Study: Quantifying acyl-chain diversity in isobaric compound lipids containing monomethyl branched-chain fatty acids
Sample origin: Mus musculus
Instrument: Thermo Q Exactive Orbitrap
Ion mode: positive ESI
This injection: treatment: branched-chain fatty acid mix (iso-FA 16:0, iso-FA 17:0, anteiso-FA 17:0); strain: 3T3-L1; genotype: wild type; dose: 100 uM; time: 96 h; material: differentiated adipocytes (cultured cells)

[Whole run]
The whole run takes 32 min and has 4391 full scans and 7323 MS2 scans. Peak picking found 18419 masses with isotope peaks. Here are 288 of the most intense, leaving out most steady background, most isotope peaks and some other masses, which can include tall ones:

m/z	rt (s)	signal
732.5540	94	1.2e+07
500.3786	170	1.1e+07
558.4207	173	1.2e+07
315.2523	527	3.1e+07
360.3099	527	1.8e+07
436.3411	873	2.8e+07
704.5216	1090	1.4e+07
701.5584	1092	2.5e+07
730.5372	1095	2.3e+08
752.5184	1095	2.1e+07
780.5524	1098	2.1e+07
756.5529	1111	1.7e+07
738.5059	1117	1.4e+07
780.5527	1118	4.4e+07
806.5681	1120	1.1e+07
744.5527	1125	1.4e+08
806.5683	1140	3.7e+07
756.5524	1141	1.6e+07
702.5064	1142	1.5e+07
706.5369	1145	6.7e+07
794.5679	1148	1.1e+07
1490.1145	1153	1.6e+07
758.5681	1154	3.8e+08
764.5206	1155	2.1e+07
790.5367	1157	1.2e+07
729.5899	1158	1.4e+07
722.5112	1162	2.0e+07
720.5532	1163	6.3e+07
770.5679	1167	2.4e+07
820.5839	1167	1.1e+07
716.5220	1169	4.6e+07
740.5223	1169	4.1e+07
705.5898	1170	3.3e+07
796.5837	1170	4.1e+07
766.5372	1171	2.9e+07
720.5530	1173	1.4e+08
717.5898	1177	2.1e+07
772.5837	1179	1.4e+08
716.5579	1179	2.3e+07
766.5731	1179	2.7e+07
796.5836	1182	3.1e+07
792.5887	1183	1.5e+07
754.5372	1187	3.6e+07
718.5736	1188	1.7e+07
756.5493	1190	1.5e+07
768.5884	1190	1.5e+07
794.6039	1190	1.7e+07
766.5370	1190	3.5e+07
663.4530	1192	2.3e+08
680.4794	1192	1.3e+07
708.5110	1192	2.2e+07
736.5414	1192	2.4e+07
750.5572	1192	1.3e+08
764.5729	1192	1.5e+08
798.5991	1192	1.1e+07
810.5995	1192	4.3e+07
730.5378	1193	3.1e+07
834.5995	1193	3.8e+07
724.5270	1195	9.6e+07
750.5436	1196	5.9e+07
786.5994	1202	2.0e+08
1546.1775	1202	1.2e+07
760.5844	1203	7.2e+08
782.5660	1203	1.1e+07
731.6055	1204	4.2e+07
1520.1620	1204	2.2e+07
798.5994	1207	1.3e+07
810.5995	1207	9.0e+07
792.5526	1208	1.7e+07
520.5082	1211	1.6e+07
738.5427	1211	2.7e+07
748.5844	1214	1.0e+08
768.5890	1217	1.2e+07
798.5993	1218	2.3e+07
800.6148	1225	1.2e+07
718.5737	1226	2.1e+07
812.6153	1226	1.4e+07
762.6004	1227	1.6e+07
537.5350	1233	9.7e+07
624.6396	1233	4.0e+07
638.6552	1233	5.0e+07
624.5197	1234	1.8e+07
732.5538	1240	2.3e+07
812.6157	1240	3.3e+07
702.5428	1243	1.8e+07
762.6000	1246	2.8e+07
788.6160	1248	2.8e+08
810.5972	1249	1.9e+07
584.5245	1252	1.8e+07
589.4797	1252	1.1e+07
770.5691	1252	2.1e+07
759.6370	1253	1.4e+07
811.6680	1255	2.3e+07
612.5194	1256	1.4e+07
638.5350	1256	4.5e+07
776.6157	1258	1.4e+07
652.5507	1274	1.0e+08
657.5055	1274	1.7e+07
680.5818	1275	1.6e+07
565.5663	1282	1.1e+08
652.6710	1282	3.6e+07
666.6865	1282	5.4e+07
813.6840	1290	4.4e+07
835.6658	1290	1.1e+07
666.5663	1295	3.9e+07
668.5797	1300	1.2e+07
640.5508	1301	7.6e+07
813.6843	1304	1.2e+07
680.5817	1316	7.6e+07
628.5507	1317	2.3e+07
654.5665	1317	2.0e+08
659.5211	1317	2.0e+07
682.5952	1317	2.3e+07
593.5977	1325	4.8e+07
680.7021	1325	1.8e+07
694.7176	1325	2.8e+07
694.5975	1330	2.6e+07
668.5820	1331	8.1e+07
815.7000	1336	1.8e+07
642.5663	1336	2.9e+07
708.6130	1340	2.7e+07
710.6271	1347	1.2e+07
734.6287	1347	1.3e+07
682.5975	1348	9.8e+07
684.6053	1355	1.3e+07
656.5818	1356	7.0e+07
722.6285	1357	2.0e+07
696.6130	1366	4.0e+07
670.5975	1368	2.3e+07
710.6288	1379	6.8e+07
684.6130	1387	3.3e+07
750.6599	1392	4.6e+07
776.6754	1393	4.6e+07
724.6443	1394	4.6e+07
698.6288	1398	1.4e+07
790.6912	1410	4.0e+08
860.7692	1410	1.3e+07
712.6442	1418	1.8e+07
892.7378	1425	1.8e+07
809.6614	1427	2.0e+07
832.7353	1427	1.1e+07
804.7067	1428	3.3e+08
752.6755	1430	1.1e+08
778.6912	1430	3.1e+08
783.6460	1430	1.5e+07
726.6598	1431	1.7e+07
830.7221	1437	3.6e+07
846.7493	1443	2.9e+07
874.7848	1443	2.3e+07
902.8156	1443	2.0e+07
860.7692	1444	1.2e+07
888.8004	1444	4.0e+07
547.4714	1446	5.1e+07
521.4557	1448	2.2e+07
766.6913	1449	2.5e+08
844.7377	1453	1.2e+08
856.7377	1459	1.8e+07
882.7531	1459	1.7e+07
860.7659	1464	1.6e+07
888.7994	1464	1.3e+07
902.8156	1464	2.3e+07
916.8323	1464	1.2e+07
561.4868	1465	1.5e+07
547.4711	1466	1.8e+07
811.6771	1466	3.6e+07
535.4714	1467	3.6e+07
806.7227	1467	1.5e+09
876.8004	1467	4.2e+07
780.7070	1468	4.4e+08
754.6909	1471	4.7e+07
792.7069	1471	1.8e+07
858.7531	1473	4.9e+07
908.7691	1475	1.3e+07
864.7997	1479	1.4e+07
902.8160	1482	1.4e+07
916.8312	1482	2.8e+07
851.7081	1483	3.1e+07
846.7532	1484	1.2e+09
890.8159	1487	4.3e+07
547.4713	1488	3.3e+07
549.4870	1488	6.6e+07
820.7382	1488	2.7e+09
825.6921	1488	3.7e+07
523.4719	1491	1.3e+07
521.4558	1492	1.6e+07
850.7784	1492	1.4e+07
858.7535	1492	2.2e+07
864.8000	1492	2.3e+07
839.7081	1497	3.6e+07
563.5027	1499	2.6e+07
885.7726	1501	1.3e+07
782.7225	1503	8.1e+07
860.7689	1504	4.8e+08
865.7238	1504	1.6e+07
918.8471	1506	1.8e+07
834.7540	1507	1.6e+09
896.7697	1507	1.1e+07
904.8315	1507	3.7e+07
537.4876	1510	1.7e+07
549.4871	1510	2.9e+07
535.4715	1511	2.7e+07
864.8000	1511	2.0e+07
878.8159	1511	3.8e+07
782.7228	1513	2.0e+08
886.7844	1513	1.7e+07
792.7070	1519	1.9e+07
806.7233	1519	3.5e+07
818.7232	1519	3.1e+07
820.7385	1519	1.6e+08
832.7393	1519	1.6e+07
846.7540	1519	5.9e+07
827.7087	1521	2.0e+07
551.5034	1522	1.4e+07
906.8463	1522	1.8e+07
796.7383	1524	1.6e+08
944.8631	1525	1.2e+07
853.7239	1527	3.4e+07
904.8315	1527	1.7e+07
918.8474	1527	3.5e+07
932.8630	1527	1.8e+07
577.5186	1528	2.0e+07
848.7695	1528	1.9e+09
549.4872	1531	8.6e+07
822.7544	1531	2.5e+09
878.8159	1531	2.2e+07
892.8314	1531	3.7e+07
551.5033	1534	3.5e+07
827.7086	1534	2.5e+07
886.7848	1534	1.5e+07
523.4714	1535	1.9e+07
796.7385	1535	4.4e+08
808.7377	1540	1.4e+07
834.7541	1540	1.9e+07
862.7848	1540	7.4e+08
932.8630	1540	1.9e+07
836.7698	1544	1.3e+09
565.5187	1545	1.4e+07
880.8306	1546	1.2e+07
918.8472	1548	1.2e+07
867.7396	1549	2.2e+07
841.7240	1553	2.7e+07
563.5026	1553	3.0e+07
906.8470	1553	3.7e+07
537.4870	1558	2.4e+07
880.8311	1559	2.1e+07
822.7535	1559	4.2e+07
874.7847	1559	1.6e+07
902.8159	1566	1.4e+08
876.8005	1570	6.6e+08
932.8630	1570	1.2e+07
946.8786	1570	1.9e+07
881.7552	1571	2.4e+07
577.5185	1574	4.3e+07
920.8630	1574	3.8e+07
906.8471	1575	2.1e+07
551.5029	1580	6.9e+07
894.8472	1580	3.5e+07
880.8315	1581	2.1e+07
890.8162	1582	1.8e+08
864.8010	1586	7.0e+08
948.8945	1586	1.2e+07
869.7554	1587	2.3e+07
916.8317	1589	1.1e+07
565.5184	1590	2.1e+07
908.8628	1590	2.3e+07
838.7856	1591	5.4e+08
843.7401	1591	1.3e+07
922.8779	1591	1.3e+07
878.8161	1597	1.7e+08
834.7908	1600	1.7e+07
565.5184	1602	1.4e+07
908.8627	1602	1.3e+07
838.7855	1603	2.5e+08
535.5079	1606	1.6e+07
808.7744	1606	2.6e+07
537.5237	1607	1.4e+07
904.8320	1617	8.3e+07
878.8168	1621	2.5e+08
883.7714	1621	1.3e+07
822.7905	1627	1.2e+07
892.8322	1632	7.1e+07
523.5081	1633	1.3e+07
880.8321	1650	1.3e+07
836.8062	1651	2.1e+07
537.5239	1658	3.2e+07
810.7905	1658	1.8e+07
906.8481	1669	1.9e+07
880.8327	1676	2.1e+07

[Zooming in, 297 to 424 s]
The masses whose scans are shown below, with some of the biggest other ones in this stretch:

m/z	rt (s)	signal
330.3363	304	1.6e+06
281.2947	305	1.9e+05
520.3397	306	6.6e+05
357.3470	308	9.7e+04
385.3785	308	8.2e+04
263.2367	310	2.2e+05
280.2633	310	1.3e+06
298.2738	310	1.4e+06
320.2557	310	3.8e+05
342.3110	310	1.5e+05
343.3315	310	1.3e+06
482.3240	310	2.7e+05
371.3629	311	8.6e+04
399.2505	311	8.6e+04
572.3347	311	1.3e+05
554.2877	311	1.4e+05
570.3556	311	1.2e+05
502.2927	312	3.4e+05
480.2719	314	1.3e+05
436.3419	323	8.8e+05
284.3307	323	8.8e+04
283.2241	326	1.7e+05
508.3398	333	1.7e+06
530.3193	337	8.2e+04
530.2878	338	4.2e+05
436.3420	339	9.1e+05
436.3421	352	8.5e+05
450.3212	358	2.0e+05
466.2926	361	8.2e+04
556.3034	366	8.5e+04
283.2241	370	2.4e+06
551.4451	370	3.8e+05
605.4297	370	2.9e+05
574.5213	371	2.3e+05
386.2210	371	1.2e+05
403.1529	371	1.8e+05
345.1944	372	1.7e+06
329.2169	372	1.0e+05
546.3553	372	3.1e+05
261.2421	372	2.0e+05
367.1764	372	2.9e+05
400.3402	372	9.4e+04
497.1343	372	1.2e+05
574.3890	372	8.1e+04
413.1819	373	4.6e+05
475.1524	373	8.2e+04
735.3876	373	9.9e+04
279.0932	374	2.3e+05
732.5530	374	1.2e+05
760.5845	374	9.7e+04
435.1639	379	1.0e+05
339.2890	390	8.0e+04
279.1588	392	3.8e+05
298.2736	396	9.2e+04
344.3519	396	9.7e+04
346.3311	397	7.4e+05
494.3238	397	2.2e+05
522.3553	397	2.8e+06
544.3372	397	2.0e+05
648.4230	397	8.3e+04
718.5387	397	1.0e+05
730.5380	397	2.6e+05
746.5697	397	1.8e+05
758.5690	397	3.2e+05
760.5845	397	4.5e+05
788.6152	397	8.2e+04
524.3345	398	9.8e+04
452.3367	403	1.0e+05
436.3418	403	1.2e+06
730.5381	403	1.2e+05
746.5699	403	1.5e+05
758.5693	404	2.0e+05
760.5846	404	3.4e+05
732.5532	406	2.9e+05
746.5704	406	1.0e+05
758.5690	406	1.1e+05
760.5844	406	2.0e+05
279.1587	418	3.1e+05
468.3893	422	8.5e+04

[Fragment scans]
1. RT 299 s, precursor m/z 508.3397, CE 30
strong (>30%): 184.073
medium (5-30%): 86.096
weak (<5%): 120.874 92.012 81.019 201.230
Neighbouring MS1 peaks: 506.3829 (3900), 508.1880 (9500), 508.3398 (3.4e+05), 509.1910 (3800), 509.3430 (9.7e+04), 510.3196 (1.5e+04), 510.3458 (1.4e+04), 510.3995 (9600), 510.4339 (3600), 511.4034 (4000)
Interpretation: Tentatively the lipid LPC 17:1 (C25H50NO7P, [M+H]+).
Fragment ions: 184.073 = C5H15NO4P+; 86.096 = C5H12N+

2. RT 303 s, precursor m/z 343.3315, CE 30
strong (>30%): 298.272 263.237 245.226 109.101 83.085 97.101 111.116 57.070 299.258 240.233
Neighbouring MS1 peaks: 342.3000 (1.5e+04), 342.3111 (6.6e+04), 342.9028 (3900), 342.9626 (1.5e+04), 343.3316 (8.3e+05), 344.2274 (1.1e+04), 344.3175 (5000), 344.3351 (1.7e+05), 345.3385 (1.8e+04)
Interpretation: Tentative composition C20H43N2O2+.

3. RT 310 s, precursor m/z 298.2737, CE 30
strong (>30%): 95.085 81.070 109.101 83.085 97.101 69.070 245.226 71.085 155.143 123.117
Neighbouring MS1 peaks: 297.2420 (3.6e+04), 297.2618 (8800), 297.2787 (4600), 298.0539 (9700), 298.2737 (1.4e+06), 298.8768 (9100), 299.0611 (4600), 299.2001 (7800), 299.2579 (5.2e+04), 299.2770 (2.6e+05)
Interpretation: Composition C18H36NO2+; not identified further.
Fragment ions: 245.226 = C18H29+ (2 H2O + NH3 lost); 155.143 = C10H19O+ (C8H17NO lost); 123.117 = C9H15+ (C9H21NO2 lost); 109.101 = C8H13+ (C10H23NO2 lost); 97.101 = C7H13+; 95.085 = C7H11+; 83.085 = C6H11+; 81.070 = C6H9+; 71.085 = C5H11+; 69.070 = C5H9+

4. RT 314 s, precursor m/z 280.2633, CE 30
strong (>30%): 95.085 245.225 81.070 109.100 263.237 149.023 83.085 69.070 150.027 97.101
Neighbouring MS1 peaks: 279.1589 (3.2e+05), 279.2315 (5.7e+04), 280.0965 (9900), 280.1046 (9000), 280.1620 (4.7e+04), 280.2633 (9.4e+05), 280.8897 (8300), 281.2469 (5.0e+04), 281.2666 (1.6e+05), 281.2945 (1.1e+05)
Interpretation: Tentatively the lipid FA 18:2 amide (C18H33NO, [M+H]+).
Fragment ions: 245.225 = C18H29+ (H2O + NH3 lost); 109.100 = C8H13+ (C10H21NO lost); 97.101 = C7H13+ (C11H21NO lost); 95.085 = C7H11+ (C11H23NO lost); 83.085 = C6H11+ (C12H23NO lost); 81.070 = C6H9+ (C12H25NO lost); 69.070 = C5H9+

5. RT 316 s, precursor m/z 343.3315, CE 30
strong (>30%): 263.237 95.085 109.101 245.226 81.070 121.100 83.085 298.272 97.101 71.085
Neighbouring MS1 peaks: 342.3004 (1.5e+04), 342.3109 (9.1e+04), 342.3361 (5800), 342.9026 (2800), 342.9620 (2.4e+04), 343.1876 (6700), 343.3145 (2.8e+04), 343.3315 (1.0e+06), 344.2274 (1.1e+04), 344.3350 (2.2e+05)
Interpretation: Tentative composition C20H43N2O2+. This scan alone may not settle the call.
Fragment ions: 121.100 = C9H13+; 109.101 = C8H13+; 97.101 = C7H13+; 95.085 = C7H11+; 83.085 = C6H11+; 81.070 = C6H9+; 71.085 = C5H11+

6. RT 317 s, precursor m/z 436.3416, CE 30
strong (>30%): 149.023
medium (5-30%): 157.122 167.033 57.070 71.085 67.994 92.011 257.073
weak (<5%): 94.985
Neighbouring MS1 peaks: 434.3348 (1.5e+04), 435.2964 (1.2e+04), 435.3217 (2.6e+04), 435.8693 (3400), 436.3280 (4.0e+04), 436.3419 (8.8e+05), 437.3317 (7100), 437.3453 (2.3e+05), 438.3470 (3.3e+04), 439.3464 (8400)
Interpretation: C26H46NO4+; most likely C26H42O4 as [M+NH4]+. No structure assigned. Likely class: Benzene and substituted derivatives.
Fragment ions: 167.033 = C8H7O4+; 157.122 = C9H17O2+; 149.023 = C8H5O3+; 71.085 = C5H11+; 57.070 = C4H9+
Possible structures for C26H42O4 [M+NH4]+ (probability): Dinonyl phthalate, CCCCCCCCCOC(=O)c1ccccc1C(=O)OCCCCCCCCC 0.11; Octyl decyl phthalate, CCCCCCCCCCOC(=O)c1ccccc1C(=O)OCCCCCCCC 0.05; 1-O-heptyl 2-O-undecyl benzene-1,2-dicarboxylate, CCCCCCCCCCCOC(=O)c1ccccc1C(=O)OCCCCCCC 0.04; bis(2-ethylheptyl) benzene-1,2-dicarboxylate, CCCCCC(CC)COC(=O)c1ccccc1C(=O)OCC(CC)CCCCC 0.03; other 0.77

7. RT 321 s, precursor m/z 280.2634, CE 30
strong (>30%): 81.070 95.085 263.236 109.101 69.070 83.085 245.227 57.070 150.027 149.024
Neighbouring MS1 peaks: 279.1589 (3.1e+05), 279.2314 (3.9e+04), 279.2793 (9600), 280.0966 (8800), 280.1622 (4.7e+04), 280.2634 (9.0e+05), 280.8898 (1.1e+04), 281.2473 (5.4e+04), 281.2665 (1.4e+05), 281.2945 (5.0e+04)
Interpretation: Losses from the precursor: NH3 to 263.236, H2O + NH3 to 245.227. Candidate ion formulas, none certain: C18H34NO+ 0.87. Top candidate: [M+H]+ of C18H33NO. Assuming C18H34NO+: assigned ions: 263.236 C18H31O+, 245.227 C18H29+, 109.101 C8H13+, 95.085 C7H11+, 83.085 C6H11+, 81.070 C6H9+, 69.070 C5H9+, 57.070 C4H9+. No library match.

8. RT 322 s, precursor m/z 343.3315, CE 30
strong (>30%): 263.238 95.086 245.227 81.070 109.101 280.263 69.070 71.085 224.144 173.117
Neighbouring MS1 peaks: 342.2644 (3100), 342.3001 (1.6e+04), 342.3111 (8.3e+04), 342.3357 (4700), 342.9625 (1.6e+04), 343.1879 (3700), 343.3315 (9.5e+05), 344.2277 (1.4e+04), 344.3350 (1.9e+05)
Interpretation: Tentative composition C20H43N2O2+. This scan alone may not settle the call.
Fragment ions: 280.263 = C18H34NO+; 109.101 = C8H13+; 95.086 = C7H11+; 81.070 = C6H9+; 71.085 = C5H11+; 69.070 = C5H9+

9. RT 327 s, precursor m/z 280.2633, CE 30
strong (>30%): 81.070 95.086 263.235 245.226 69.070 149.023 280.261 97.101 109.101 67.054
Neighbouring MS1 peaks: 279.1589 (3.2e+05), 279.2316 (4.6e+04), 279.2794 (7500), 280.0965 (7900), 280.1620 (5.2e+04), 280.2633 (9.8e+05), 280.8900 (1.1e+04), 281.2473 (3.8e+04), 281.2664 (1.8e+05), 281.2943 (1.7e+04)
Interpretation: Elutes with scan 8, whose fragments include this mass, so it may be a piece broken off in the ion source. From this scan alone: Tentatively the lipid FA 18:2 amide (C18H33NO, [M+H]+).
Fragment ions: 280.261 = C18H34NO+ (precursor); 245.226 = C18H29+ (H2O + NH3 lost); 109.101 = C8H13+ (C10H21NO lost); 97.101 = C7H13+ (C11H21NO lost); 95.086 = C7H11+ (C11H23NO lost); 81.070 = C6H9+ (C12H25NO lost); 69.070 = C5H9+; 67.054 = C5H7+

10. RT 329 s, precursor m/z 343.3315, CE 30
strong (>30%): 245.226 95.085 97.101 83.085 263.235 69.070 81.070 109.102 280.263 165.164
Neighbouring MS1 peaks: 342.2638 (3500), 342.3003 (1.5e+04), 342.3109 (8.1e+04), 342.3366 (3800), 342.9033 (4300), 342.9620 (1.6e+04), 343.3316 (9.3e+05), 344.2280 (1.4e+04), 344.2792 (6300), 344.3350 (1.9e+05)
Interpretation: Composition C20H43N2O2+; not identified further. This scan alone may not settle the call.
Fragment ions: 280.263 = C18H34NO+; 165.164 = C12H21+; 109.102 = C8H13+; 97.101 = C7H13+; 95.085 = C7H11+; 83.085 = C6H11+; 81.070 = C6H9+; 69.070 = C5H9+

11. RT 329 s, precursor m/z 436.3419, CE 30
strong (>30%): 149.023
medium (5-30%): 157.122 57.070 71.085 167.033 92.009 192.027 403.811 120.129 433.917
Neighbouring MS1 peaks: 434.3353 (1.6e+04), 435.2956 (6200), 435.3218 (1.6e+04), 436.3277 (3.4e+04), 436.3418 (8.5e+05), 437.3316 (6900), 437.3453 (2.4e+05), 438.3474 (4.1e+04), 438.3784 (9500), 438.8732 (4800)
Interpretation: C26H46NO4+; most likely C26H42O4 as [M+NH4]+. No structure assigned. Likely class: Benzene and substituted derivatives.
Fragment ions: 167.033 = C8H7O4+; 157.122 = C9H17O2+; 149.023 = C8H5O3+; 71.085 = C5H11+; 57.070 = C4H9+
Possible structures for C26H42O4 [M+NH4]+ (probability): Dinonyl phthalate, CCCCCCCCCOC(=O)c1ccccc1C(=O)OCCCCCCCCC 0.11; Octyl decyl phthalate, CCCCCCCCCCOC(=O)c1ccccc1C(=O)OCCCCCCCC 0.05; 1-O-heptyl 2-O-undecyl benzene-1,2-dicarboxylate, CCCCCCCCCCCOC(=O)c1ccccc1C(=O)OCCCCCCC 0.04; bis(2-ethylheptyl) benzene-1,2-dicarboxylate, CCCCCC(CC)COC(=O)c1ccccc1C(=O)OCC(CC)CCCCC 0.03; other 0.77

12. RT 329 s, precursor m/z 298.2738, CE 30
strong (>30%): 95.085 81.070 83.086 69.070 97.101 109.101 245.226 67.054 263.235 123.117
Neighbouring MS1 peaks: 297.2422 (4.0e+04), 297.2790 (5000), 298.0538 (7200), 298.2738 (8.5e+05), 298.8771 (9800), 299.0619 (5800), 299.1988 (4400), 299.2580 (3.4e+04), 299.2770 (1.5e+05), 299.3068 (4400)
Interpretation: Composition C18H36NO2+; not identified further.
Fragment ions: 263.235 = C18H31O+ (H2O + NH3 lost); 245.226 = C18H29+ (2 H2O + NH3 lost); 123.117 = C9H15+ (C9H21NO2 lost); 109.101 = C8H13+ (C10H23NO2 lost); 97.101 = C7H13+; 95.085 = C7H11+; 83.086 = C6H11+; 81.070 = C6H9+; 69.070 = C5H9+; 67.054 = C5H7+

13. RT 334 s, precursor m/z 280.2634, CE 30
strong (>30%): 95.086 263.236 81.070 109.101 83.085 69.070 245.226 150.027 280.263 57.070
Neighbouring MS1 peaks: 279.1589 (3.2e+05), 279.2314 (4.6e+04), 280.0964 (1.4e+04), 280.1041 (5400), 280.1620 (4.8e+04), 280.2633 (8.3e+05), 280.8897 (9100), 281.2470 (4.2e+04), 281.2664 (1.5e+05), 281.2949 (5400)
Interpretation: Comes out with scan 8, whose fragments include this mass, so it may be a piece formed before the scan. From this scan alone: Composition C18H34NO+; not identified further. Likely class: Fatty Acyls.
Fragment ions: 280.263 = C18H34NO+ (precursor); 263.236 = C18H31O+ (NH3 lost); 245.226 = C18H29+ (H2O + NH3 lost); 109.101 = C8H13+ (C10H21NO lost); 95.086 = C7H11+ (C11H23NO lost); 83.085 = C6H11+ (C12H23NO lost); 81.070 = C6H9+ (C12H25NO lost); 69.070 = C5H9+; 57.070 = C4H9+

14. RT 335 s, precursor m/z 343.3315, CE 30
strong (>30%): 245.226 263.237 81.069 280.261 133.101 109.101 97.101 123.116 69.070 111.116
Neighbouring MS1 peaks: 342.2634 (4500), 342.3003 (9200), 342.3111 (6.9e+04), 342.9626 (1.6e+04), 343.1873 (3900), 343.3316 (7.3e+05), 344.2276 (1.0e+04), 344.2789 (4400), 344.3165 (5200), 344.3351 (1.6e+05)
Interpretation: Composition C20H43N2O2+; not identified further. This scan alone may not settle the call.
Fragment ions: 133.101 = C10H13+; 123.116 = C9H15+; 111.116 = C8H15+; 109.101 = C8H13+; 97.101 = C7H13+; 81.069 = C6H9+; 69.070 = C5H9+

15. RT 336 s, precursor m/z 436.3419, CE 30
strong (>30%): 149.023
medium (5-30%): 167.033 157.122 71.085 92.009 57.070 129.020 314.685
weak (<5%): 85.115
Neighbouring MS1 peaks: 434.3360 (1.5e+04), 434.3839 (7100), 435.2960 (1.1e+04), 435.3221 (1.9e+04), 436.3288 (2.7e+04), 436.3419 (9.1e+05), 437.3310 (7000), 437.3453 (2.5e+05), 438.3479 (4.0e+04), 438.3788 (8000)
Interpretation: C26H46NO4+; most likely C26H42O4 as [M+NH4]+. No structure assigned. Likely class: Benzene and substituted derivatives.
Fragment ions: 167.033 = C8H7O4+; 157.122 = C9H17O2+; 149.023 = C8H5O3+; 71.085 = C5H11+; 57.070 = C4H9+
Possible structures for C26H42O4 [M+NH4]+ (probability): Dinonyl phthalate, CCCCCCCCCOC(=O)c1ccccc1C(=O)OCCCCCCCCC 0.11; Octyl decyl phthalate, CCCCCCCCCCOC(=O)c1ccccc1C(=O)OCCCCCCCC 0.05; 1-O-heptyl 2-O-undecyl benzene-1,2-dicarboxylate, CCCCCCCCCCCOC(=O)c1ccccc1C(=O)OCCCCCCC 0.04; bis(2-ethylheptyl) benzene-1,2-dicarboxylate, CCCCCC(CC)COC(=O)c1ccccc1C(=O)OCC(CC)CCCCC 0.03; other 0.77

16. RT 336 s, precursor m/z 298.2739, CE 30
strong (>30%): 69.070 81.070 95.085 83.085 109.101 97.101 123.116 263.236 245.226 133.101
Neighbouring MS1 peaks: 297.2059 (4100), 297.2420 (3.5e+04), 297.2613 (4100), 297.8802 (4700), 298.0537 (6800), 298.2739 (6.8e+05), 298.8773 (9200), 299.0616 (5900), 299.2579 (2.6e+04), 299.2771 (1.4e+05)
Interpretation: Composition C18H36NO2+; not identified further.
Fragment ions: 263.236 = C18H31O+ (H2O + NH3 lost); 245.226 = C18H29+ (2 H2O + NH3 lost); 133.101 = C10H13+; 123.116 = C9H15+ (C9H21NO2 lost); 109.101 = C8H13+ (C10H23NO2 lost); 97.101 = C7H13+; 95.085 = C7H11+; 83.085 = C6H11+; 81.070 = C6H9+; 69.070 = C5H9+

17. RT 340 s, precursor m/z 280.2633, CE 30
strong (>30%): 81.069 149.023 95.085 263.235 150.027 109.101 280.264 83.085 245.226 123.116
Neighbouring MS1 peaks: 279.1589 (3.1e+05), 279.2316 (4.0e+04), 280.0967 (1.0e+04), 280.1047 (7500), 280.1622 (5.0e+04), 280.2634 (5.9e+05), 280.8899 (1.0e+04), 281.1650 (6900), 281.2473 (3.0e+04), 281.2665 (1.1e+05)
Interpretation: This mass peaks at the same time as that of scan 8, which has this ion among its fragments, so it may be a piece formed before the scan. Without that clue: Composition C18H34NO+; not identified further.
Fragment ions: 280.264 = C18H34NO+ (precursor); 245.226 = C18H29+ (H2O + NH3 lost); 123.116 = C9H15+ (C9H19NO lost); 109.101 = C8H13+ (C10H21NO lost); 95.085 = C7H11+ (C11H23NO lost); 83.085 = C6H11+ (C12H23NO lost); 81.069 = C6H9+ (C12H25NO lost)

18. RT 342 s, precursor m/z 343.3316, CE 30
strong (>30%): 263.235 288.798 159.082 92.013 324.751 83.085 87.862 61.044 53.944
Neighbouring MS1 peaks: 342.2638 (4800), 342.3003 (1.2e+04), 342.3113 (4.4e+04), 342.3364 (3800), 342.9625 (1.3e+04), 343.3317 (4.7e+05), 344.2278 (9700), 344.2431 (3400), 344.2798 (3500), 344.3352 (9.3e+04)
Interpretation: Tentative composition C20H43N2O2+. This scan alone may not settle the call. Some main peaks are unassigned, so the spectrum may be mixed.

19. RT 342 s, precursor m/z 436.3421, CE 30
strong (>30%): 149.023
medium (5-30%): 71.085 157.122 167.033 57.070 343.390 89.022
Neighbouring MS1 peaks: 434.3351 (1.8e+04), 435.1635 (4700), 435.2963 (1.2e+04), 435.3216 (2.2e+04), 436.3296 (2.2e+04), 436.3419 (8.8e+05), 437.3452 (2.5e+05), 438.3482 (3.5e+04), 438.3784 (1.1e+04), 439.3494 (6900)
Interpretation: C26H46NO4+; most likely C26H42O4 as [M+NH4]+. No structure assigned. Likely class: Benzene and substituted derivatives.
Fragment ions: 167.033 = C8H7O4+; 157.122 = C9H17O2+; 149.023 = C8H5O3+; 89.022 = C3H5O3+; 71.085 = C5H11+; 57.070 = C4H9+
Possible structures for C26H42O4 [M+NH4]+ (probability): Dinonyl phthalate, CCCCCCCCCOC(=O)c1ccccc1C(=O)OCCCCCCCCC 0.11; Octyl decyl phthalate, CCCCCCCCCCOC(=O)c1ccccc1C(=O)OCCCCCCCC 0.05; 1-O-heptyl 2-O-undecyl benzene-1,2-dicarboxylate, CCCCCCCCCCCOC(=O)c1ccccc1C(=O)OCCCCCCC 0.04; bis(2-ethylheptyl) benzene-1,2-dicarboxylate, CCCCCC(CC)COC(=O)c1ccccc1C(=O)OCC(CC)CCCCC 0.03; other 0.77

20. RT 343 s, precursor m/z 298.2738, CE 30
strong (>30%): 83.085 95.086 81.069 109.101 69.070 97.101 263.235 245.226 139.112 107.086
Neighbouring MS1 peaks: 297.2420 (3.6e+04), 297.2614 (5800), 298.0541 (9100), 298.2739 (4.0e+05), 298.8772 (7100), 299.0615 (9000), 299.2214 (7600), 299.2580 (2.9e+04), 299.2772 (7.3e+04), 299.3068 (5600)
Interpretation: Composition C18H36NO2+; not identified further.
Fragment ions: 245.226 = C18H29+ (2 H2O + NH3 lost); 139.112 = C9H15O+ (C9H21NO lost); 109.101 = C8H13+ (C10H23NO2 lost); 107.086 = C8H11+; 97.101 = C7H13+; 95.086 = C7H11+; 83.085 = C6H11+; 81.069 = C6H9+; 69.070 = C5H9+

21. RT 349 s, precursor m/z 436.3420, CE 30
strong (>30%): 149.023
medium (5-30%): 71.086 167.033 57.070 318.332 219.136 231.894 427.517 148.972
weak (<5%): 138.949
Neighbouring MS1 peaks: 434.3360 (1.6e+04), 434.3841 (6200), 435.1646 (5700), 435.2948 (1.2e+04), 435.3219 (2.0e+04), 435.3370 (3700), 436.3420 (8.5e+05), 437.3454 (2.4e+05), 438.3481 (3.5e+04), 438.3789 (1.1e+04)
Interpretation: C26H46NO4+; most likely C26H42O4 as [M+NH4]+. No structure assigned. Likely class: Benzene and substituted derivatives.
Fragment ions: 167.033 = C8H7O4+; 149.023 = C8H5O3+; 71.086 = C5H11+; 57.070 = C4H9+
Possible structures for C26H42O4 [M+NH4]+ (probability): Dinonyl phthalate, CCCCCCCCCOC(=O)c1ccccc1C(=O)OCCCCCCCCC 0.11; Octyl decyl phthalate, CCCCCCCCCCOC(=O)c1ccccc1C(=O)OCCCCCCCC 0.05; 1-O-heptyl 2-O-undecyl benzene-1,2-dicarboxylate, CCCCCCCCCCCOC(=O)c1ccccc1C(=O)OCCCCCCC 0.04; bis(2-ethylheptyl) benzene-1,2-dicarboxylate, CCCCCC(CC)COC(=O)c1ccccc1C(=O)OCC(CC)CCCCC 0.03; other 0.77

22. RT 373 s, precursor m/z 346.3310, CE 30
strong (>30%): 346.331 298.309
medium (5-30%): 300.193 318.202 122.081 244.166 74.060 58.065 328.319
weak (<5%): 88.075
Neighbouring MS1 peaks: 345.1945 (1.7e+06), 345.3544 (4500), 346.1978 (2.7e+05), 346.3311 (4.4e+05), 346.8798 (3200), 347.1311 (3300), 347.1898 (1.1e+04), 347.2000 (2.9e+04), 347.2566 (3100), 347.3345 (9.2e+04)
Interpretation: Composition C20H44NO3+; not identified further. Likely class: Organonitrogen compounds.
Fragment ions: 346.331 = C20H44NO3+ (precursor); 298.309 = C19H40NO+ (CH4O2 lost); 122.081 = C4H12NO3+; 88.075 = C4H10NO+; 74.060 = C3H8NO+; 58.065 = C3H8N+
Possible structures for C20H44NO3 [M]+ (probability): CCCCCCCCCCCCCCCC[N+](O)(CCO)CCO (in silico) 0.16; other 0.84

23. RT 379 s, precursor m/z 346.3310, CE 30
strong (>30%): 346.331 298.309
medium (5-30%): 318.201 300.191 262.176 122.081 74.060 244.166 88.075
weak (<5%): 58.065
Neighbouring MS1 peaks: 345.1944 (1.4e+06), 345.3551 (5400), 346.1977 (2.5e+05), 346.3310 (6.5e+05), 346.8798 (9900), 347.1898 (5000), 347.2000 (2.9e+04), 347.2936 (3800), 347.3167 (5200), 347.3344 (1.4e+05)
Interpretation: Composition C20H44NO3+; not identified further. Likely class: Organonitrogen compounds.
Fragment ions: 346.331 = C20H44NO3+ (precursor); 298.309 = C19H40NO+ (CH4O2 lost); 122.081 = C4H12NO3+; 88.075 = C4H10NO+; 74.060 = C3H8NO+; 58.065 = C3H8N+
Possible structures for C20H44NO3 [M]+ (probability): CCCCCCCCCCCCCCCC[N+](O)(CCO)CCO (in silico) 0.16; other 0.84

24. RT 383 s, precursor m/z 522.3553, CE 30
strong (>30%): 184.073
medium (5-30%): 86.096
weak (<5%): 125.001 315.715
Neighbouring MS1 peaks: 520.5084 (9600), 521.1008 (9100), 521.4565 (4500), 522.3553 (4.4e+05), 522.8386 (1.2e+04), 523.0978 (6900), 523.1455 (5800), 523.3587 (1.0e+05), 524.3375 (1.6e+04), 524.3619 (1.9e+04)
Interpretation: Composition C26H53NO7P+; not identified further. Likely class: Glycerophospholipids.
Fragment ions: 184.073 = C5H15NO4P+; 86.096 = C5H12N+

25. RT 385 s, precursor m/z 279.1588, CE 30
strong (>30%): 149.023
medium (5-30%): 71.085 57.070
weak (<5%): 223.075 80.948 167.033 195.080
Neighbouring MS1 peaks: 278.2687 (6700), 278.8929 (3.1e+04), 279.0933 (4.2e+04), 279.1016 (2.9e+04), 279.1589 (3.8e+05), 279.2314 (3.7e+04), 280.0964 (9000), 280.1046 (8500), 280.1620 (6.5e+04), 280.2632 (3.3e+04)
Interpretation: Composition C16H23O4+; not identified further. Likely class: Benzene and substituted derivatives.
Fragment ions: 149.023 = C8H5O3+ (C8H18O lost); 71.085 = C5H11+; 57.070 = C4H9+

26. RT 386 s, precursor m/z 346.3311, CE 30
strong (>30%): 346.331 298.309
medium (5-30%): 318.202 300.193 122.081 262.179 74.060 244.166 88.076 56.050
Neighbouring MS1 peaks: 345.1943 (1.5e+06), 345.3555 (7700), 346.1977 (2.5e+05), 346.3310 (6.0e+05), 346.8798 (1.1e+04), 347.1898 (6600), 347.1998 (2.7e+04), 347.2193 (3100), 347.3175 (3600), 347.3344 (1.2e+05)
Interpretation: Composition C20H44NO3+; not identified further. Likely class: Organonitrogen compounds.
Fragment ions: 346.331 = C20H44NO3+ (precursor); 298.309 = C19H40NO+ (CH4O2 lost); 122.081 = C4H12NO3+; 88.076 = C4H10NO+; 74.060 = C3H8NO+; 56.050 = C3H6N+
Possible structures for C20H44NO3 [M]+ (probability): CCCCCCCCCCCCCCCC[N+](O)(CCO)CCO (in silico) 0.16; other 0.84

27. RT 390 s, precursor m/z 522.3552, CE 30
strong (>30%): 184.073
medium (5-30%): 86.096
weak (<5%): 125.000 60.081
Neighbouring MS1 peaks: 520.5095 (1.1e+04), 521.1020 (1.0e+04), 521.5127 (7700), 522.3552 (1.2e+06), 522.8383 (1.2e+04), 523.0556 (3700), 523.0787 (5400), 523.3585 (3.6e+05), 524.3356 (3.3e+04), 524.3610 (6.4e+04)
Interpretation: Composition C26H53NO7P+; not identified further. Likely class: Glycerophospholipids.
Fragment ions: 184.073 = C5H15NO4P+; 86.096 = C5H12N+

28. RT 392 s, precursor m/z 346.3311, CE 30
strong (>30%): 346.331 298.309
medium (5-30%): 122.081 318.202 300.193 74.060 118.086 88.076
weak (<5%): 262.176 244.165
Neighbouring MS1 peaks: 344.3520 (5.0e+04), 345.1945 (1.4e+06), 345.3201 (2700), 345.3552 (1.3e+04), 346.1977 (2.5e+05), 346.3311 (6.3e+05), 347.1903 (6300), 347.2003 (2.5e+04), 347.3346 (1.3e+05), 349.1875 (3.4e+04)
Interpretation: Composition C20H44NO3+; not identified further.

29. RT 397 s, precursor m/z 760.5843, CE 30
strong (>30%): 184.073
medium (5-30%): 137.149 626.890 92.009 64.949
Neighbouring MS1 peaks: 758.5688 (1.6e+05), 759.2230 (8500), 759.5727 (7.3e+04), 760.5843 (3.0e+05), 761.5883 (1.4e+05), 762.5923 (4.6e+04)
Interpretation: PC 34:1, C42H82NO8P, [M+H]+; phosphatidylcholine by its class-specific fragments.
Fragment ions: 184.073 = C5H15NO4P+

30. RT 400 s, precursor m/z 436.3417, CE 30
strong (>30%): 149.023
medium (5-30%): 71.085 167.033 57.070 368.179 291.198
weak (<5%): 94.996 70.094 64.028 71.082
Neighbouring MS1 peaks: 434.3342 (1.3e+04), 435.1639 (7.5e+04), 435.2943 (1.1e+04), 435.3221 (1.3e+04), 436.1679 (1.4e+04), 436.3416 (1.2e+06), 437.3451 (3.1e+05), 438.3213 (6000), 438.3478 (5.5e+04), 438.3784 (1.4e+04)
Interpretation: C26H46NO4+; most likely C26H42O4 as [M+NH4]+. No structure assigned. Likely class: Benzene and substituted derivatives.
Fragment ions: 167.033 = C8H7O4+; 149.023 = C8H5O3+; 71.085 = C5H11+; 57.070 = C4H9+
Possible structures for C26H42O4 [M+NH4]+ (probability): Dinonyl phthalate, CCCCCCCCCOC(=O)c1ccccc1C(=O)OCCCCCCCCC 0.10; bis(2-ethylheptyl) benzene-1,2-dicarboxylate, CCCCCC(CC)COC(=O)c1ccccc1C(=O)OCC(CC)CCCCC 0.05; Di(2,6-dimethyl-4-heptyl) phthalate, CC(C)CC(CC(C)C)OC(=O)c1ccccc1C(=O)OC(CC(C)C)CC(C)C 0.05; dinonan-2-yl benzene-1,3-dicarboxylate, CCCCCCCC(C)OC(=O)c1cccc(C(=O)OC(C)CCCCCCC)c1 0.04; other 0.76

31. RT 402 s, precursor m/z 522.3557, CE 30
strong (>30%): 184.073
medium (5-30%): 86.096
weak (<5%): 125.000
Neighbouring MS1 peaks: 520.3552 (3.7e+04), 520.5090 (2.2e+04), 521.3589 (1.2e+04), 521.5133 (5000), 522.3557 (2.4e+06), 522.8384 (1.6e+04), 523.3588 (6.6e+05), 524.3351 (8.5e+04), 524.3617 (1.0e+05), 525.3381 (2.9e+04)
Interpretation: Composition C26H53NO7P+; not identified further. Likely class: Glycerophospholipids.
Fragment ions: 184.073 = C5H15NO4P+; 86.096 = C5H12N+

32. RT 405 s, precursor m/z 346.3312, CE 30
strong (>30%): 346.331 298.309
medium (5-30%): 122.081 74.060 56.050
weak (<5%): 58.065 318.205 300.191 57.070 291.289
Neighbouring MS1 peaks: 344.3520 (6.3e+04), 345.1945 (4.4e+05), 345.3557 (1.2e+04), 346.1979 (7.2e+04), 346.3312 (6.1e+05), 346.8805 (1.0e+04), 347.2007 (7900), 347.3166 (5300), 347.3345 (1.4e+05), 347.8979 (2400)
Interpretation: Composition C20H44NO3+; not identified further. Likely class: Organonitrogen compounds.
Fragment ions: 346.331 = C20H44NO3+ (precursor); 298.309 = C19H40NO+ (CH4O2 lost); 122.081 = C4H12NO3+; 74.060 = C3H8NO+; 58.065 = C3H8N+; 57.070 = C4H9+; 56.050 = C3H6N+
Possible structures for C20H44NO3 [M]+ (probability): CCCCCCCCCCCCCCCC[N+](O)(CCO)CCO (in silico) 0.16; other 0.84

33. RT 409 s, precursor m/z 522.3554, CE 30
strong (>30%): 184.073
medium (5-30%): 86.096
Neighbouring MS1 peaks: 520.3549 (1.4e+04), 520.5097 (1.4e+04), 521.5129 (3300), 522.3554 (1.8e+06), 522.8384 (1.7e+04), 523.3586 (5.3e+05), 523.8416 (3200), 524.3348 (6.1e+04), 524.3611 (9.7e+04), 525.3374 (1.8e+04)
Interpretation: Composition C26H53NO7P+; not identified further. Likely class: Glycerophospholipids.
Fragment ions: 184.073 = C5H15NO4P+; 86.096 = C5H12N+

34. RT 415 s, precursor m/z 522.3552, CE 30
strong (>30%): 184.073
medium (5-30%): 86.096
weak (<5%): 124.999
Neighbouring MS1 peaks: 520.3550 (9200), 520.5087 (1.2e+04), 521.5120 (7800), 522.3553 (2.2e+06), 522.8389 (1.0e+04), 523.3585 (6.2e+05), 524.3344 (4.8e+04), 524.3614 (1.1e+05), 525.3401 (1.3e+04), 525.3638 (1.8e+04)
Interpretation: Composition C26H53NO7P+; not identified further. Likely class: Glycerophospholipids.
Fragment ions: 184.073 = C5H15NO4P+; 86.096 = C5H12N+

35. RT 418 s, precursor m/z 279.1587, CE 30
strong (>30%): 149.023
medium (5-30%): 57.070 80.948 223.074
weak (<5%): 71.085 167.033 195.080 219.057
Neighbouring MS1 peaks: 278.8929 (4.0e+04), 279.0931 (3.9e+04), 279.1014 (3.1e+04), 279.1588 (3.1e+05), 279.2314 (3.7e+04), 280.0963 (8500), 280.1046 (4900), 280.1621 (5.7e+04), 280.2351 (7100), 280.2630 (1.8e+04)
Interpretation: Composition C16H23O4+; not identified further. Likely class: Benzene and substituted derivatives.
Fragment ions: 149.023 = C8H5O3+ (C8H18O lost); 71.085 = C5H11+; 57.070 = C4H9+

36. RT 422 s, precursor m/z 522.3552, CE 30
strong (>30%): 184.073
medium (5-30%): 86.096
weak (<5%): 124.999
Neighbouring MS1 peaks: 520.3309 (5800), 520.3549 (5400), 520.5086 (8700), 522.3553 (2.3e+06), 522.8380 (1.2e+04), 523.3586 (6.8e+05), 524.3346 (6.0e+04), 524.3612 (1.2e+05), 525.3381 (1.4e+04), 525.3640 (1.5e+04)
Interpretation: Composition C26H53NO7P+; not identified further. Likely class: Glycerophospholipids.
Fragment ions: 184.073 = C5H15NO4P+; 86.096 = C5H12N+

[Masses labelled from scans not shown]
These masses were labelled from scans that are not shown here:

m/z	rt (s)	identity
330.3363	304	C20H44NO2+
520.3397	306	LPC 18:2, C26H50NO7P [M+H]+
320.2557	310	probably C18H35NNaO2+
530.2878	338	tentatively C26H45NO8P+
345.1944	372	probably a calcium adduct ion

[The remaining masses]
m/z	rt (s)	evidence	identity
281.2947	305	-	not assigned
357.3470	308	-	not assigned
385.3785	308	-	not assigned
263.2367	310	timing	probably [M+H-NH3]+ of the molecule that gives 280.2633 (tentatively FA 18:2 amide)
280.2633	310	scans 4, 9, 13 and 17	tentatively FA 18:2 amide, C18H33NO [M+H]+
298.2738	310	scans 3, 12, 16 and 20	C18H36NO2+
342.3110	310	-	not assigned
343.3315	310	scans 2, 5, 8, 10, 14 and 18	tentatively C20H43N2O2+
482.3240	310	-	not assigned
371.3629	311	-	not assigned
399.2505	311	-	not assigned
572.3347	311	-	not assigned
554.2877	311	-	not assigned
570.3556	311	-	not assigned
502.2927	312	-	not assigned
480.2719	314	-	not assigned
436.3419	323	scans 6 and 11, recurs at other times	probably C26H42O4 [M+NH4]+ (perhaps background, or a peak's tail)
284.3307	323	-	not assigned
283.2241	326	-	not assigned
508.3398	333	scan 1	tentatively LPC 17:1, C25H50NO7P [M+H]+, often an added standard
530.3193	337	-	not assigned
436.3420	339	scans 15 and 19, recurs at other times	probably C26H42O4 [M+NH4]+ (perhaps background, or a peak's tail)
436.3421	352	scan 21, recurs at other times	probably C26H42O4 [M+NH4]+ (perhaps background, or a peak's tail)
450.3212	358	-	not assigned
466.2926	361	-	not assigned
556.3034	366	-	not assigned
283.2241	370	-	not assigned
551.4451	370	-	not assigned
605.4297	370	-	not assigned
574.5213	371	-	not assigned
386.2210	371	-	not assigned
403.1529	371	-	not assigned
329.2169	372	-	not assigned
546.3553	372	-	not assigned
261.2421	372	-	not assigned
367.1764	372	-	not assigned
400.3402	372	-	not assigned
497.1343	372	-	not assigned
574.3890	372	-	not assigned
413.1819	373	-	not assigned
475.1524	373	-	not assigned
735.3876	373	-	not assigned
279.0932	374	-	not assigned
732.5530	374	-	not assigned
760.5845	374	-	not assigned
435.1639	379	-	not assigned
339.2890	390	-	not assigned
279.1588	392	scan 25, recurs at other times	C16H23O4+ (perhaps background, or a peak's tail)
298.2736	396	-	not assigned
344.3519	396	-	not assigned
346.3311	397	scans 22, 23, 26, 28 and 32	C20H44NO3+
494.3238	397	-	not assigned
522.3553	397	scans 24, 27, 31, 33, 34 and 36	C26H53NO7P+
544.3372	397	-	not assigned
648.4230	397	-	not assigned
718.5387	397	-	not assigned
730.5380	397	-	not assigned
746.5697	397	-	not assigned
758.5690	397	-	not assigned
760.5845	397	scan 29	PC 34:1, C42H82NO8P [M+H]+
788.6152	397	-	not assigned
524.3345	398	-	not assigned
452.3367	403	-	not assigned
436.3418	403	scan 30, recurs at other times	probably C26H42O4 [M+NH4]+ (perhaps background, or a peak's tail)
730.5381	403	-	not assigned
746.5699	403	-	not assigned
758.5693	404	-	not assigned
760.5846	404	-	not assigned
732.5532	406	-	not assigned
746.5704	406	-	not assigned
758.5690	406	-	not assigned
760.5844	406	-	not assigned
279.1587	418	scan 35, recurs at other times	C16H23O4+ (perhaps background, or a peak's tail)
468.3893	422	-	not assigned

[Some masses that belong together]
- At 310 s, 2 masses probably come from one molecule, tentatively FA 18:2 amide (C18H33NO): 280.2633 [M+H]+ and 263.2367 [M+H-NH3]+.